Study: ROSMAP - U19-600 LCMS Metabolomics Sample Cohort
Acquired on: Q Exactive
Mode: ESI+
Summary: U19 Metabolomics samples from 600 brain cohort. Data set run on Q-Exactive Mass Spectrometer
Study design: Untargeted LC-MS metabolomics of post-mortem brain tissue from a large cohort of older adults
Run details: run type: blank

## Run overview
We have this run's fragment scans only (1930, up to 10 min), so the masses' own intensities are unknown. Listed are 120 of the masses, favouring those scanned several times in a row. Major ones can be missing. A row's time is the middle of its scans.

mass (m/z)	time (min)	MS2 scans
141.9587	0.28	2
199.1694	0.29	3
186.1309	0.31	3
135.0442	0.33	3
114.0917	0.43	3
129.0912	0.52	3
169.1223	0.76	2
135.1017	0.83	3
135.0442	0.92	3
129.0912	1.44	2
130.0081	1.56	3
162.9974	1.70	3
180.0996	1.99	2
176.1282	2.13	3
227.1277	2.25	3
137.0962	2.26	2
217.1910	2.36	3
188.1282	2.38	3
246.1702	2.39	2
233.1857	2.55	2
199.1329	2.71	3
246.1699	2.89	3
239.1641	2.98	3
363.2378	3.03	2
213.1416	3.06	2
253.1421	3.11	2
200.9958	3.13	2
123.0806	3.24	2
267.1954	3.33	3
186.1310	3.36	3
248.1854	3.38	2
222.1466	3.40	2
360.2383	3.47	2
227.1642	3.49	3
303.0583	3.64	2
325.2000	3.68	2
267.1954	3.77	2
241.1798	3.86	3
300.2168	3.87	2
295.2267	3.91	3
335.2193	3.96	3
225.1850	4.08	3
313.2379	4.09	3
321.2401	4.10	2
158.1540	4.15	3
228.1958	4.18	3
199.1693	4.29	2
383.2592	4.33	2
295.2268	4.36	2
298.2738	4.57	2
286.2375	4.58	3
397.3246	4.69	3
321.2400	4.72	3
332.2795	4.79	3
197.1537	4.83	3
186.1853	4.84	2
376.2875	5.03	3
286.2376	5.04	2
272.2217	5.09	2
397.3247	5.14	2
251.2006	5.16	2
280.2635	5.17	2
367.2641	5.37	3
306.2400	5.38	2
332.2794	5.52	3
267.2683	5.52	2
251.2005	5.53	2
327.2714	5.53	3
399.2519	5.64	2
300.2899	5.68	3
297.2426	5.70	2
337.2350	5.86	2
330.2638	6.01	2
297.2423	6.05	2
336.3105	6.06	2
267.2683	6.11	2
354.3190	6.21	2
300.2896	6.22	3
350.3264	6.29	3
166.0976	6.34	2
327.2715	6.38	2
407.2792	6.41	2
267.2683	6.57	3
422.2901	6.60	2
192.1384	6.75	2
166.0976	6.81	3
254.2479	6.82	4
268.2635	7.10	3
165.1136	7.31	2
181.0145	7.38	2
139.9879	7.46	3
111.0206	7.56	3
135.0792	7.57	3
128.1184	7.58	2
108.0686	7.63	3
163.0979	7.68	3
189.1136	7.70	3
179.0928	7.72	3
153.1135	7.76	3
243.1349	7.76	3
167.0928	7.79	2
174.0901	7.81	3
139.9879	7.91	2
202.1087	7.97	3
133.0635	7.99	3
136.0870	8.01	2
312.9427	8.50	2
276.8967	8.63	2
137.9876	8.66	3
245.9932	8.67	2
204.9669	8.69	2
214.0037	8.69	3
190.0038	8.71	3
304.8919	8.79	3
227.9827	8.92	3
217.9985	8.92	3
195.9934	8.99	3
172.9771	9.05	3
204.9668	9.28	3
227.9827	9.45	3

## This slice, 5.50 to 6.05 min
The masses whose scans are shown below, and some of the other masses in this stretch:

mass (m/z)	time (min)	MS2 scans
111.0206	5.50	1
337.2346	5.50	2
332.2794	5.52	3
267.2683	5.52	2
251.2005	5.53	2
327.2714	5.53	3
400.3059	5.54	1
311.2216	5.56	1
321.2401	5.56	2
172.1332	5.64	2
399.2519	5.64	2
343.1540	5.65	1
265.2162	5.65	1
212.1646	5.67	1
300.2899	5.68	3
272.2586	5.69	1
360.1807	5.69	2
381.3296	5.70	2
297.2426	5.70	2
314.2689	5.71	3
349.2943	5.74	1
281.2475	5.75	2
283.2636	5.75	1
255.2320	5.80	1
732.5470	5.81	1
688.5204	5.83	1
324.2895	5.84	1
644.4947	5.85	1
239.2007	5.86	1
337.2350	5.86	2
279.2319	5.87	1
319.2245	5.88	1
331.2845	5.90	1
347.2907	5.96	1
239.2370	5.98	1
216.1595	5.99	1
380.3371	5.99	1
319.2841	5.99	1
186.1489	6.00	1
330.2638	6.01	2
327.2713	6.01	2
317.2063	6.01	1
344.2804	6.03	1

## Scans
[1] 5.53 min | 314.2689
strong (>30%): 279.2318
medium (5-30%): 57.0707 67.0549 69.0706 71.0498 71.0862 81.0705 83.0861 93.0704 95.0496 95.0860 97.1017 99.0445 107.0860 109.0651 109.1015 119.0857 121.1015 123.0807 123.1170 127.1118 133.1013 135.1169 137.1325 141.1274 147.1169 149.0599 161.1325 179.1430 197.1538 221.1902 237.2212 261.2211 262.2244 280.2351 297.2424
Likely formula C18H32O3 ([M+NH4]+, ion C18H36NO3+). Confidence 0.95.
Assigned peaks: m/z 57.0707 C4H9+; m/z 67.0549 C5H7+; m/z 69.0706 C5H9+; m/z 71.0498 C4H7O+; m/z 71.0862 C5H11+; m/z 81.0705 C6H9+; m/z 83.0861 C6H11+; m/z 93.0704 C7H9+; m/z 95.0496 C6H7O+; m/z 95.0860 C7H11+; m/z 97.1017 C7H13+; m/z 99.0445 C5H7O2+; m/z 107.0860 C8H11+; m/z 109.0651 C7H9O+; m/z 109.1015 C8H13+; m/z 119.0857 C9H11+; m/z 121.1015 C9H13+; m/z 123.0807 C8H11O+; m/z 123.1170 C9H15+; m/z 127.1118 C8H15O+; m/z 133.1013 C10H13+; m/z 135.1169 C10H15+; m/z 137.1325 C10H17+; m/z 141.1274 C9H17O+; m/z 147.1169 C11H15+; m/z 161.1325 C12H17+; m/z 197.1538 C12H21O2+; m/z 221.1902 C15H25O+; m/z 237.2212 C16H29O+ (C2H7NO2 lost); m/z 279.2318 C18H31O2+ (H2O + NH3 lost); m/z 297.2424 C18H33O3+ (NH3 lost)
Ranked candidates for C18H32O3 [M+NH4]+: CCCCCCCCCCC(=O)CCC(=O)CCC(C)=O (in silico) 4%; octadecane-3,6,9-trione, CCCCCCCCCC(=O)CCC(=O)CCC(=O)CC 3%; 15,15-dimethylhexadecane-2,5,13-trione, CC(=O)CCC(=O)CCCCCCCC(=O)CC(C)(C)C 3%; none of these 90%

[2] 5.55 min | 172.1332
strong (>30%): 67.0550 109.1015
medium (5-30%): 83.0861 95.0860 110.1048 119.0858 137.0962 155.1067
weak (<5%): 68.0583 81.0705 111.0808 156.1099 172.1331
Composition C9H18NO2+; not identified further. May be an in-source fragment. Confidence 1.00.
Assigned peaks: m/z 67.0550 C5H7+; m/z 83.0861 C6H11+ (C3H7NO2 lost); m/z 95.0860 C7H11+ (C2H7NO2 lost); m/z 109.1015 C8H13+ (CH5NO2 lost); m/z 111.0808 C7H11O+ (C2H7NO lost); m/z 119.0858 C9H11+ (2 H2O + NH3 lost); m/z 137.0962 C9H13O+ (H2O + NH3 lost); m/z 155.1067 C9H15O2+ (NH3 lost); m/z 172.1331 C9H18NO2+ (precursor)

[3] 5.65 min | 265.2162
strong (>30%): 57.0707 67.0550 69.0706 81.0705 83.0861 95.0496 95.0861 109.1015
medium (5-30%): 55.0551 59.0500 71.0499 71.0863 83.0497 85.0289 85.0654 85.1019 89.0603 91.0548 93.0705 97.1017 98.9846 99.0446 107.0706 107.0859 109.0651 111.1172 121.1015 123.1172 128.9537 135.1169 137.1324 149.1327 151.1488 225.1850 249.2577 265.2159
Composition C17H29O2+; not identified further. Confidence 0.99.
Assigned peaks: m/z 55.0551 C4H7+; m/z 57.0707 C4H9+; m/z 59.0500 C3H7O+; m/z 67.0550 C5H7+; m/z 69.0706 C5H9+; m/z 71.0499 C4H7O+; m/z 71.0863 C5H11+; m/z 81.0705 C6H9+; m/z 83.0497 C5H7O+; m/z 83.0861 C6H11+; m/z 85.0289 C4H5O2+; m/z 85.0654 C5H9O+; m/z 85.1019 C6H13+; m/z 91.0548 C7H7+; m/z 93.0705 C7H9+; m/z 95.0496 C6H7O+; m/z 95.0861 C7H11+; m/z 97.1017 C7H13+; m/z 99.0446 C5H7O2+; m/z 107.0859 C8H11+; m/z 109.0651 C7H9O+; m/z 109.1015 C8H13+; m/z 111.1172 C8H15+; m/z 121.1015 C9H13+; m/z 123.1172 C9H15+; m/z 135.1169 C10H15+; m/z 137.1324 C10H17+; m/z 149.1327 C11H17+; m/z 151.1488 C11H19+; m/z 225.1850 C14H25O2+ (C3H4 lost); m/z 265.2159 C17H29O2+ (precursor)

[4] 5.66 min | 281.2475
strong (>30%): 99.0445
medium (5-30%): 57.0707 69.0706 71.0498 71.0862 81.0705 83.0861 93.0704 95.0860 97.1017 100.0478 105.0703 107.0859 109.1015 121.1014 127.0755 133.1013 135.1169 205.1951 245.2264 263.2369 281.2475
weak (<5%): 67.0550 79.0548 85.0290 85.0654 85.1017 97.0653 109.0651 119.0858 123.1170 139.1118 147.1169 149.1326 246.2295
Composition C18H33O2+; not identified further. Confidence 1.00.
Assigned peaks: m/z 57.0707 C4H9+; m/z 67.0550 C5H7+; m/z 69.0706 C5H9+; m/z 71.0498 C4H7O+; m/z 71.0862 C5H11+; m/z 81.0705 C6H9+; m/z 83.0861 C6H11+; m/z 85.0290 C4H5O2+; m/z 85.0654 C5H9O+; m/z 93.0704 C7H9+; m/z 95.0860 C7H11+; m/z 97.1017 C7H13+; m/z 99.0445 C5H7O2+; m/z 105.0703 C8H9+; m/z 107.0859 C8H11+; m/z 109.0651 C7H9O+; m/z 109.1015 C8H13+; m/z 119.0858 C9H11+; m/z 121.1014 C9H13+; m/z 123.1170 C9H15+; m/z 127.0755 C7H11O2+; m/z 133.1013 C10H13+; m/z 135.1169 C10H15+; m/z 147.1169 C11H15+; m/z 149.1326 C11H17+; m/z 205.1951 C15H25+ (C3H8O2 lost); m/z 245.2264 C18H29+ (2 H2O lost); m/z 263.2369 C18H31O+ (H2O lost); m/z 281.2475 C18H33O2+ (precursor)

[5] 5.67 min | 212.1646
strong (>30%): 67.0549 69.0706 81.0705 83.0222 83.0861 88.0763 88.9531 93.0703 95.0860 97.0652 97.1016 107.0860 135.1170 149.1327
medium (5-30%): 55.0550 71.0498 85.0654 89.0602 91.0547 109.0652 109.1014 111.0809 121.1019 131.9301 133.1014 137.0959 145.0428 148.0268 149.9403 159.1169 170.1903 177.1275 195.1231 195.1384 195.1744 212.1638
Composition C12H22NO2+; not identified further. Confidence 1.00.
Assigned peaks: m/z 55.0550 C4H7+; m/z 67.0549 C5H7+; m/z 69.0706 C5H9+; m/z 71.0498 C4H7O+; m/z 81.0705 C6H9+; m/z 83.0861 C6H11+; m/z 85.0654 C5H9O+; m/z 91.0547 C7H7+; m/z 93.0703 C7H9+; m/z 95.0860 C7H11+; m/z 97.0652 C6H9O+; m/z 97.1016 C7H13+; m/z 107.0860 C8H11+; m/z 109.0652 C7H9O+; m/z 109.1014 C8H13+; m/z 111.0809 C7H11O+; m/z 121.1019 C9H13+ (C3H9NO2 lost); m/z 133.1014 C10H13+; m/z 135.1170 C10H15+ (C2H7NO2 lost); m/z 137.0959 C9H13O+ (C3H9NO lost); m/z 149.1327 C11H17+ (CH5NO2 lost); m/z 159.1169 C12H15+ (2 H2O + NH3 lost); m/z 177.1275 C12H17O+ (H2O + NH3 lost); m/z 195.1384 C12H19O2+ (NH3 lost); m/z 212.1638 C12H22NO2+ (precursor)

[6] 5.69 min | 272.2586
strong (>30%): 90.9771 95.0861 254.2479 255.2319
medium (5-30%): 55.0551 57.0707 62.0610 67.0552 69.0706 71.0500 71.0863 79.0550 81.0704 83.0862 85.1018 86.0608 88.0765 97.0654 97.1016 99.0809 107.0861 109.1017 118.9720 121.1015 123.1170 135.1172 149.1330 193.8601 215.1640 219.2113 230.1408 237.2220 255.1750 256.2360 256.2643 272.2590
Composition C16H34NO2+; not identified further. Confidence 1.00.
Assigned peaks: m/z 55.0551 C4H7+; m/z 57.0707 C4H9+; m/z 62.0610 C2H8NO+; m/z 67.0552 C5H7+; m/z 69.0706 C5H9+; m/z 71.0500 C4H7O+; m/z 71.0863 C5H11+; m/z 79.0550 C6H7+; m/z 81.0704 C6H9+; m/z 83.0862 C6H11+; m/z 85.1018 C6H13+; m/z 86.0608 C4H8NO+; m/z 88.0765 C4H10NO+; m/z 95.0861 C7H11+; m/z 97.0654 C6H9O+; m/z 97.1016 C7H13+; m/z 99.0809 C6H11O+; m/z 107.0861 C8H11+; m/z 109.1017 C8H13+; m/z 121.1015 C9H13+; m/z 123.1170 C9H15+; m/z 135.1172 C10H15+; m/z 149.1330 C11H17+; m/z 219.2113 C16H27+ (2 H2O + NH3 lost); m/z 237.2220 C16H29O+ (H2O + NH3 lost); m/z 254.2479 C16H32NO+ (H2O lost); m/z 255.2319 C16H31O2+ (NH3 lost); m/z 272.2590 C16H34NO2+ (precursor)

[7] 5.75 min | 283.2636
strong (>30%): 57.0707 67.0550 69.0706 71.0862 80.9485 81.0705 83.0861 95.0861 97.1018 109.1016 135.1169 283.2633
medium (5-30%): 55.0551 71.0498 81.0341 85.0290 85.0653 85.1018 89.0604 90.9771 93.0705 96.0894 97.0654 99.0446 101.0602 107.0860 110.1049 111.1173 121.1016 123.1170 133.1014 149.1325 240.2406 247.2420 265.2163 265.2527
Likely formula C18H34O2 ([M+H]+, ion C18H35O2+). Confidence 0.79.
Assigned peaks: m/z 55.0551 C4H7+; m/z 57.0707 C4H9+; m/z 67.0550 C5H7+; m/z 69.0706 C5H9+; m/z 71.0498 C4H7O+; m/z 71.0862 C5H11+; m/z 81.0341 C5H5O+; m/z 81.0705 C6H9+; m/z 83.0861 C6H11+; m/z 85.0290 C4H5O2+; m/z 85.0653 C5H9O+; m/z 85.1018 C6H13+; m/z 93.0705 C7H9+; m/z 95.0861 C7H11+; m/z 97.0654 C6H9O+; m/z 97.1018 C7H13+; m/z 99.0446 C5H7O2+; m/z 101.0602 C5H9O2+; m/z 107.0860 C8H11+; m/z 109.1016 C8H13+; m/z 111.1173 C8H15+; m/z 121.1016 C9H13+; m/z 123.1170 C9H15+; m/z 133.1014 C10H13+; m/z 135.1169 C10H15+; m/z 149.1325 C11H17+; m/z 247.2420 C18H31+ (2 H2O lost); m/z 265.2527 C18H33O+ (H2O lost); m/z 283.2633 C18H35O2+ (precursor)

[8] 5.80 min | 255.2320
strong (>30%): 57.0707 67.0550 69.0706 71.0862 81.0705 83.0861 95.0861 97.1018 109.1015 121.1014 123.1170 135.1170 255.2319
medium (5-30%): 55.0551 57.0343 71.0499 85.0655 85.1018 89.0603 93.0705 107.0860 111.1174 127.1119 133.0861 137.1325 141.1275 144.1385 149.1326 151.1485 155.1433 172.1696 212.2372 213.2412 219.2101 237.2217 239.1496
Composition C16H31O2+; not identified further. Confidence 1.00.
Assigned peaks: m/z 55.0551 C4H7+; m/z 57.0343 C3H5O+; m/z 57.0707 C4H9+; m/z 67.0550 C5H7+; m/z 69.0706 C5H9+; m/z 71.0499 C4H7O+; m/z 71.0862 C5H11+; m/z 81.0705 C6H9+; m/z 83.0861 C6H11+; m/z 85.0655 C5H9O+; m/z 85.1018 C6H13+; m/z 93.0705 C7H9+; m/z 95.0861 C7H11+; m/z 97.1018 C7H13+; m/z 107.0860 C8H11+; m/z 109.1015 C8H13+; m/z 111.1174 C8H15+; m/z 121.1014 C9H13+; m/z 123.1170 C9H15+; m/z 127.1119 C8H15O+; m/z 135.1170 C10H15+; m/z 137.1325 C10H17+; m/z 141.1275 C9H17O+; m/z 151.1485 C11H19+; m/z 155.1433 C10H19O+; m/z 237.2217 C16H29O+ (H2O lost); m/z 255.2319 C16H31O2+ (precursor)

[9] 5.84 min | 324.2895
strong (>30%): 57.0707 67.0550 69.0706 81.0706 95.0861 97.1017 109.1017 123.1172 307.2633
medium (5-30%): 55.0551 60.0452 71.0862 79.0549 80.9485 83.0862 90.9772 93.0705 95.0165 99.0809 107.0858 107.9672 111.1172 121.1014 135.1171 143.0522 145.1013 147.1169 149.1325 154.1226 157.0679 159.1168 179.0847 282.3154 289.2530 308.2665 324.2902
Composition C20H38NO2+; not identified further. Confidence 1.00.
Assigned peaks: m/z 55.0551 C4H7+; m/z 57.0707 C4H9+; m/z 67.0550 C5H7+; m/z 69.0706 C5H9+; m/z 71.0862 C5H11+; m/z 79.0549 C6H7+; m/z 81.0706 C6H9+; m/z 83.0862 C6H11+; m/z 93.0705 C7H9+; m/z 95.0861 C7H11+; m/z 97.1017 C7H13+; m/z 99.0809 C6H11O+; m/z 107.0858 C8H11+; m/z 109.1017 C8H13+; m/z 111.1172 C8H15+; m/z 121.1014 C9H13+; m/z 123.1172 C9H15+; m/z 135.1171 C10H15+; m/z 145.1013 C11H13+; m/z 147.1169 C11H15+; m/z 149.1325 C11H17+; m/z 154.1226 C9H16NO+; m/z 159.1168 C12H15+; m/z 289.2530 C20H33O+ (H2O + NH3 lost); m/z 307.2633 C20H35O2+ (NH3 lost); m/z 324.2902 C20H38NO2+ (precursor)

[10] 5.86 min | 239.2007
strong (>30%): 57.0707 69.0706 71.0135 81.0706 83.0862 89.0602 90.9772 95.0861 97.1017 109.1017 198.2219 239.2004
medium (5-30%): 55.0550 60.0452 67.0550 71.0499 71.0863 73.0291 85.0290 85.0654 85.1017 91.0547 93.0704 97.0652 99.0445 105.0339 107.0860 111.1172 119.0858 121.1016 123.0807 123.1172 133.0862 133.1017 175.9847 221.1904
Composition C15H27O2+; not identified further. Confidence 1.00.
Assigned peaks: m/z 55.0550 C4H7+; m/z 57.0707 C4H9+; m/z 67.0550 C5H7+; m/z 69.0706 C5H9+; m/z 71.0135 C3H3O2+; m/z 71.0499 C4H7O+; m/z 71.0863 C5H11+; m/z 73.0291 C3H5O2+; m/z 81.0706 C6H9+; m/z 83.0862 C6H11+; m/z 85.0290 C4H5O2+; m/z 85.0654 C5H9O+; m/z 85.1017 C6H13+; m/z 91.0547 C7H7+; m/z 93.0704 C7H9+; m/z 95.0861 C7H11+; m/z 97.0652 C6H9O+; m/z 97.1017 C7H13+; m/z 99.0445 C5H7O2+; m/z 107.0860 C8H11+; m/z 109.1017 C8H13+; m/z 111.1172 C8H15+; m/z 119.0858 C9H11+; m/z 121.1016 C9H13+; m/z 123.0807 C8H11O+; m/z 123.1172 C9H15+; m/z 221.1904 C15H25O+ (H2O lost); m/z 239.2004 C15H27O2+ (precursor)

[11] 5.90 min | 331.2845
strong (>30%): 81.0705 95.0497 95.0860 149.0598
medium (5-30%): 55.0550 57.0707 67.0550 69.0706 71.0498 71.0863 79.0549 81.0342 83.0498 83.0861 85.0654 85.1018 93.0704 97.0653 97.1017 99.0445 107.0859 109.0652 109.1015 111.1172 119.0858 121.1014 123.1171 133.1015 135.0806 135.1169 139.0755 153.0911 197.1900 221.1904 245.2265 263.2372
Likely formula C19H38O4 ([M+H]+, ion C19H39O4+). Confidence 0.97.
Assigned peaks: m/z 55.0550 C4H7+; m/z 57.0707 C4H9+; m/z 67.0550 C5H7+; m/z 69.0706 C5H9+; m/z 71.0498 C4H7O+; m/z 71.0863 C5H11+; m/z 79.0549 C6H7+; m/z 81.0342 C5H5O+; m/z 81.0705 C6H9+; m/z 83.0498 C5H7O+; m/z 83.0861 C6H11+; m/z 85.0654 C5H9O+; m/z 85.1018 C6H13+; m/z 93.0704 C7H9+; m/z 95.0497 C6H7O+; m/z 95.0860 C7H11+; m/z 97.0653 C6H9O+; m/z 97.1017 C7H13+; m/z 99.0445 C5H7O2+; m/z 107.0859 C8H11+; m/z 109.0652 C7H9O+; m/z 109.1015 C8H13+; m/z 111.1172 C8H15+; m/z 119.0858 C9H11+; m/z 121.1014 C9H13+; m/z 123.1171 C9H15+; m/z 133.1015 C10H13+; m/z 135.0806 C9H11O+; m/z 135.1169 C10H15+; m/z 139.0755 C8H11O2+; m/z 153.0911 C9H13O2+; m/z 197.1900 C13H25O+; m/z 245.2265 C18H29+; m/z 263.2372 C18H31O+

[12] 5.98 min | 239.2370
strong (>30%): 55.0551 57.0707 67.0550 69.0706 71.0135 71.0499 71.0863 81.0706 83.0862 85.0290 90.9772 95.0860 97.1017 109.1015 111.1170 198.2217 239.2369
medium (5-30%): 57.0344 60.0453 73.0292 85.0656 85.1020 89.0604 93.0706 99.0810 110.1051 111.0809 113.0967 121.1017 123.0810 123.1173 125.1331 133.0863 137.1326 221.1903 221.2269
Composition C16H31O+; not identified further. Confidence 1.00.
Assigned peaks: m/z 55.0551 C4H7+; m/z 57.0344 C3H5O+; m/z 57.0707 C4H9+; m/z 67.0550 C5H7+; m/z 69.0706 C5H9+; m/z 71.0499 C4H7O+; m/z 71.0863 C5H11+; m/z 81.0706 C6H9+; m/z 83.0862 C6H11+; m/z 85.0656 C5H9O+; m/z 85.1020 C6H13+; m/z 93.0706 C7H9+; m/z 95.0860 C7H11+; m/z 97.1017 C7H13+; m/z 99.0810 C6H11O+; m/z 109.1015 C8H13+; m/z 111.0809 C7H11O+; m/z 111.1170 C8H15+; m/z 113.0967 C7H13O+; m/z 121.1017 C9H13+; m/z 123.1173 C9H15+; m/z 125.1331 C9H17+; m/z 137.1326 C10H17+; m/z 221.2269 C16H29+ (H2O lost); m/z 239.2369 C16H31O+ (precursor)

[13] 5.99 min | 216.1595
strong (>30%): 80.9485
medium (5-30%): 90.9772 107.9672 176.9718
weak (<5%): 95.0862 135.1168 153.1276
Tentative composition C11H22NO3+. The call may need more than this one scan. Some main peaks are unassigned, so the spectrum may be mixed.

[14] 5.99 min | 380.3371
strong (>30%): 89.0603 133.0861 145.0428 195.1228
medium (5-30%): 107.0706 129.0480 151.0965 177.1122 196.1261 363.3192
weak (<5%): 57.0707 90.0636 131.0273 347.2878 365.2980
Composition C20H46NO5+; not identified further. This ion alone may not settle the call. Confidence 0.95.
Assigned peaks: m/z 107.0706 C4H11O3+; m/z 151.0965 C6H15O4+; m/z 195.1228 C8H19O5+

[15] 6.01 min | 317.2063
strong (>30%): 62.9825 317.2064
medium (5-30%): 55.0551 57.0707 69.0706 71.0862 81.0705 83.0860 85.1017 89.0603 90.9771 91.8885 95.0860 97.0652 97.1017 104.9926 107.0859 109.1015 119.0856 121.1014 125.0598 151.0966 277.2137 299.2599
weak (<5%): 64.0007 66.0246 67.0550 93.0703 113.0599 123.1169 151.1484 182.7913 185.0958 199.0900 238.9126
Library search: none. No confident formula. Fragments with one fitting formula: 151.1484 C11H19+, 125.0598 C7H9O2+, 123.1169 C9H15+, 121.1014 C9H13+, 119.0856 C9H11+, 113.0599 C6H9O2+, 109.1015 C8H13+, 107.0859 C8H11+, 97.1017 C7H13+, 97.0652 C6H9O+, 95.0860 C7H11+, 93.0703 C7H9+, 89.0603 C4H9O2+, 85.1017 C6H13+, 83.0860 C6H11+, 81.0705 C6H9+, 71.0862 C5H11+, 69.0706 C5H9+. Possible markers: 89.0603 (polyethylene glycol unit).

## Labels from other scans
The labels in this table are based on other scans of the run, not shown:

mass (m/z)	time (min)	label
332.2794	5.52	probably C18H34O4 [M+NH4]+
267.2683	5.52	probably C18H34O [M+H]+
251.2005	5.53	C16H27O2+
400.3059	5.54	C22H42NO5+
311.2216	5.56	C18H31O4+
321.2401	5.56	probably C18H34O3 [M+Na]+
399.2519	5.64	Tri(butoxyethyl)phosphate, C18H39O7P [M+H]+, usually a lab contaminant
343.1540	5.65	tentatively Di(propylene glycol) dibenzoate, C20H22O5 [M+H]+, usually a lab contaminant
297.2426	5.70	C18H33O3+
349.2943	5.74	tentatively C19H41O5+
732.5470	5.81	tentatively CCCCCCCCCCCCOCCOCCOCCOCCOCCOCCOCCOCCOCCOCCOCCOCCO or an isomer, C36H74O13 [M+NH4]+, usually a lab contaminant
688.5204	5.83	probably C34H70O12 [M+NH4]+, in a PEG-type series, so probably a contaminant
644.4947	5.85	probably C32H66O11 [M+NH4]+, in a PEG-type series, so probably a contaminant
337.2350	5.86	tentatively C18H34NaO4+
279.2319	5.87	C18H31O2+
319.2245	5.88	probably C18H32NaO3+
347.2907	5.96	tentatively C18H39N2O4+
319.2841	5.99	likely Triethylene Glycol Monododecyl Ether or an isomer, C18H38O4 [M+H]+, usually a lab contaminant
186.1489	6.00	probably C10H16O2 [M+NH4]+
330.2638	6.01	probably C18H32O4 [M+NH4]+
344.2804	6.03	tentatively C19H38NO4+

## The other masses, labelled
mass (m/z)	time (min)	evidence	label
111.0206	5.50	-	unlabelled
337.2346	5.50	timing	probably [M+Na]+ of the molecule that gives 332.2794 (C18H34O4)
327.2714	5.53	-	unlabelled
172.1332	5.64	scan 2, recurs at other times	C9H18NO2+ (perhaps background, or a peak's tail)
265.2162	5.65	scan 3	C17H29O2+
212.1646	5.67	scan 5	C12H22NO2+
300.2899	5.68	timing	probably [M+NH4]+ of the molecule that gives 283.2636 (C18H34O2)
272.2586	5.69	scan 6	C16H34NO2+
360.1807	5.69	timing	probably [M+NH4]+ of the molecule that gives 343.1540 (tentatively Di(propylene glycol) dibenzoate), usually a lab contaminant
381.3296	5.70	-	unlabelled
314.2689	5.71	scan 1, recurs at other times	probably C18H32O3 [M+NH4]+ (perhaps background, or a peak's tail)
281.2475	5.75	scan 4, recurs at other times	C18H33O2+ (perhaps background, or a peak's tail)
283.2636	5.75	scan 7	probably C18H34O2 [M+H]+
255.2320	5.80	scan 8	C16H31O2+
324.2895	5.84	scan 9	C20H38NO2+
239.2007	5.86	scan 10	C15H27O2+
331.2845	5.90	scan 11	probably C19H38O4 [M+H]+
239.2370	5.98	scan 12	C16H31O+
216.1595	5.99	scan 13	tentatively C11H22NO3+ (the spectrum may be mixed)
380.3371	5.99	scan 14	probably C20H46NO5+, in a PEG-type series, so probably a contaminant
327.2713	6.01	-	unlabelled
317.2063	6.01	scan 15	unlabelled

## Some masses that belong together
- At 5.52 min, 2 masses probably come from one molecule, C18H34O4: 332.2794 [M+NH4]+ and 337.2346 [M+Na]+.
- At 5.65 min, 2 masses probably come from one molecule, tentatively Di(propylene glycol) dibenzoate (C20H22O5), usually a lab contaminant: 343.1540 [M+H]+ and 360.1807 [M+NH4]+.
- At 5.75 min, 2 masses probably come from one molecule, C18H34O2: 283.2636 [M+H]+ and 300.2899 [M+NH4]+.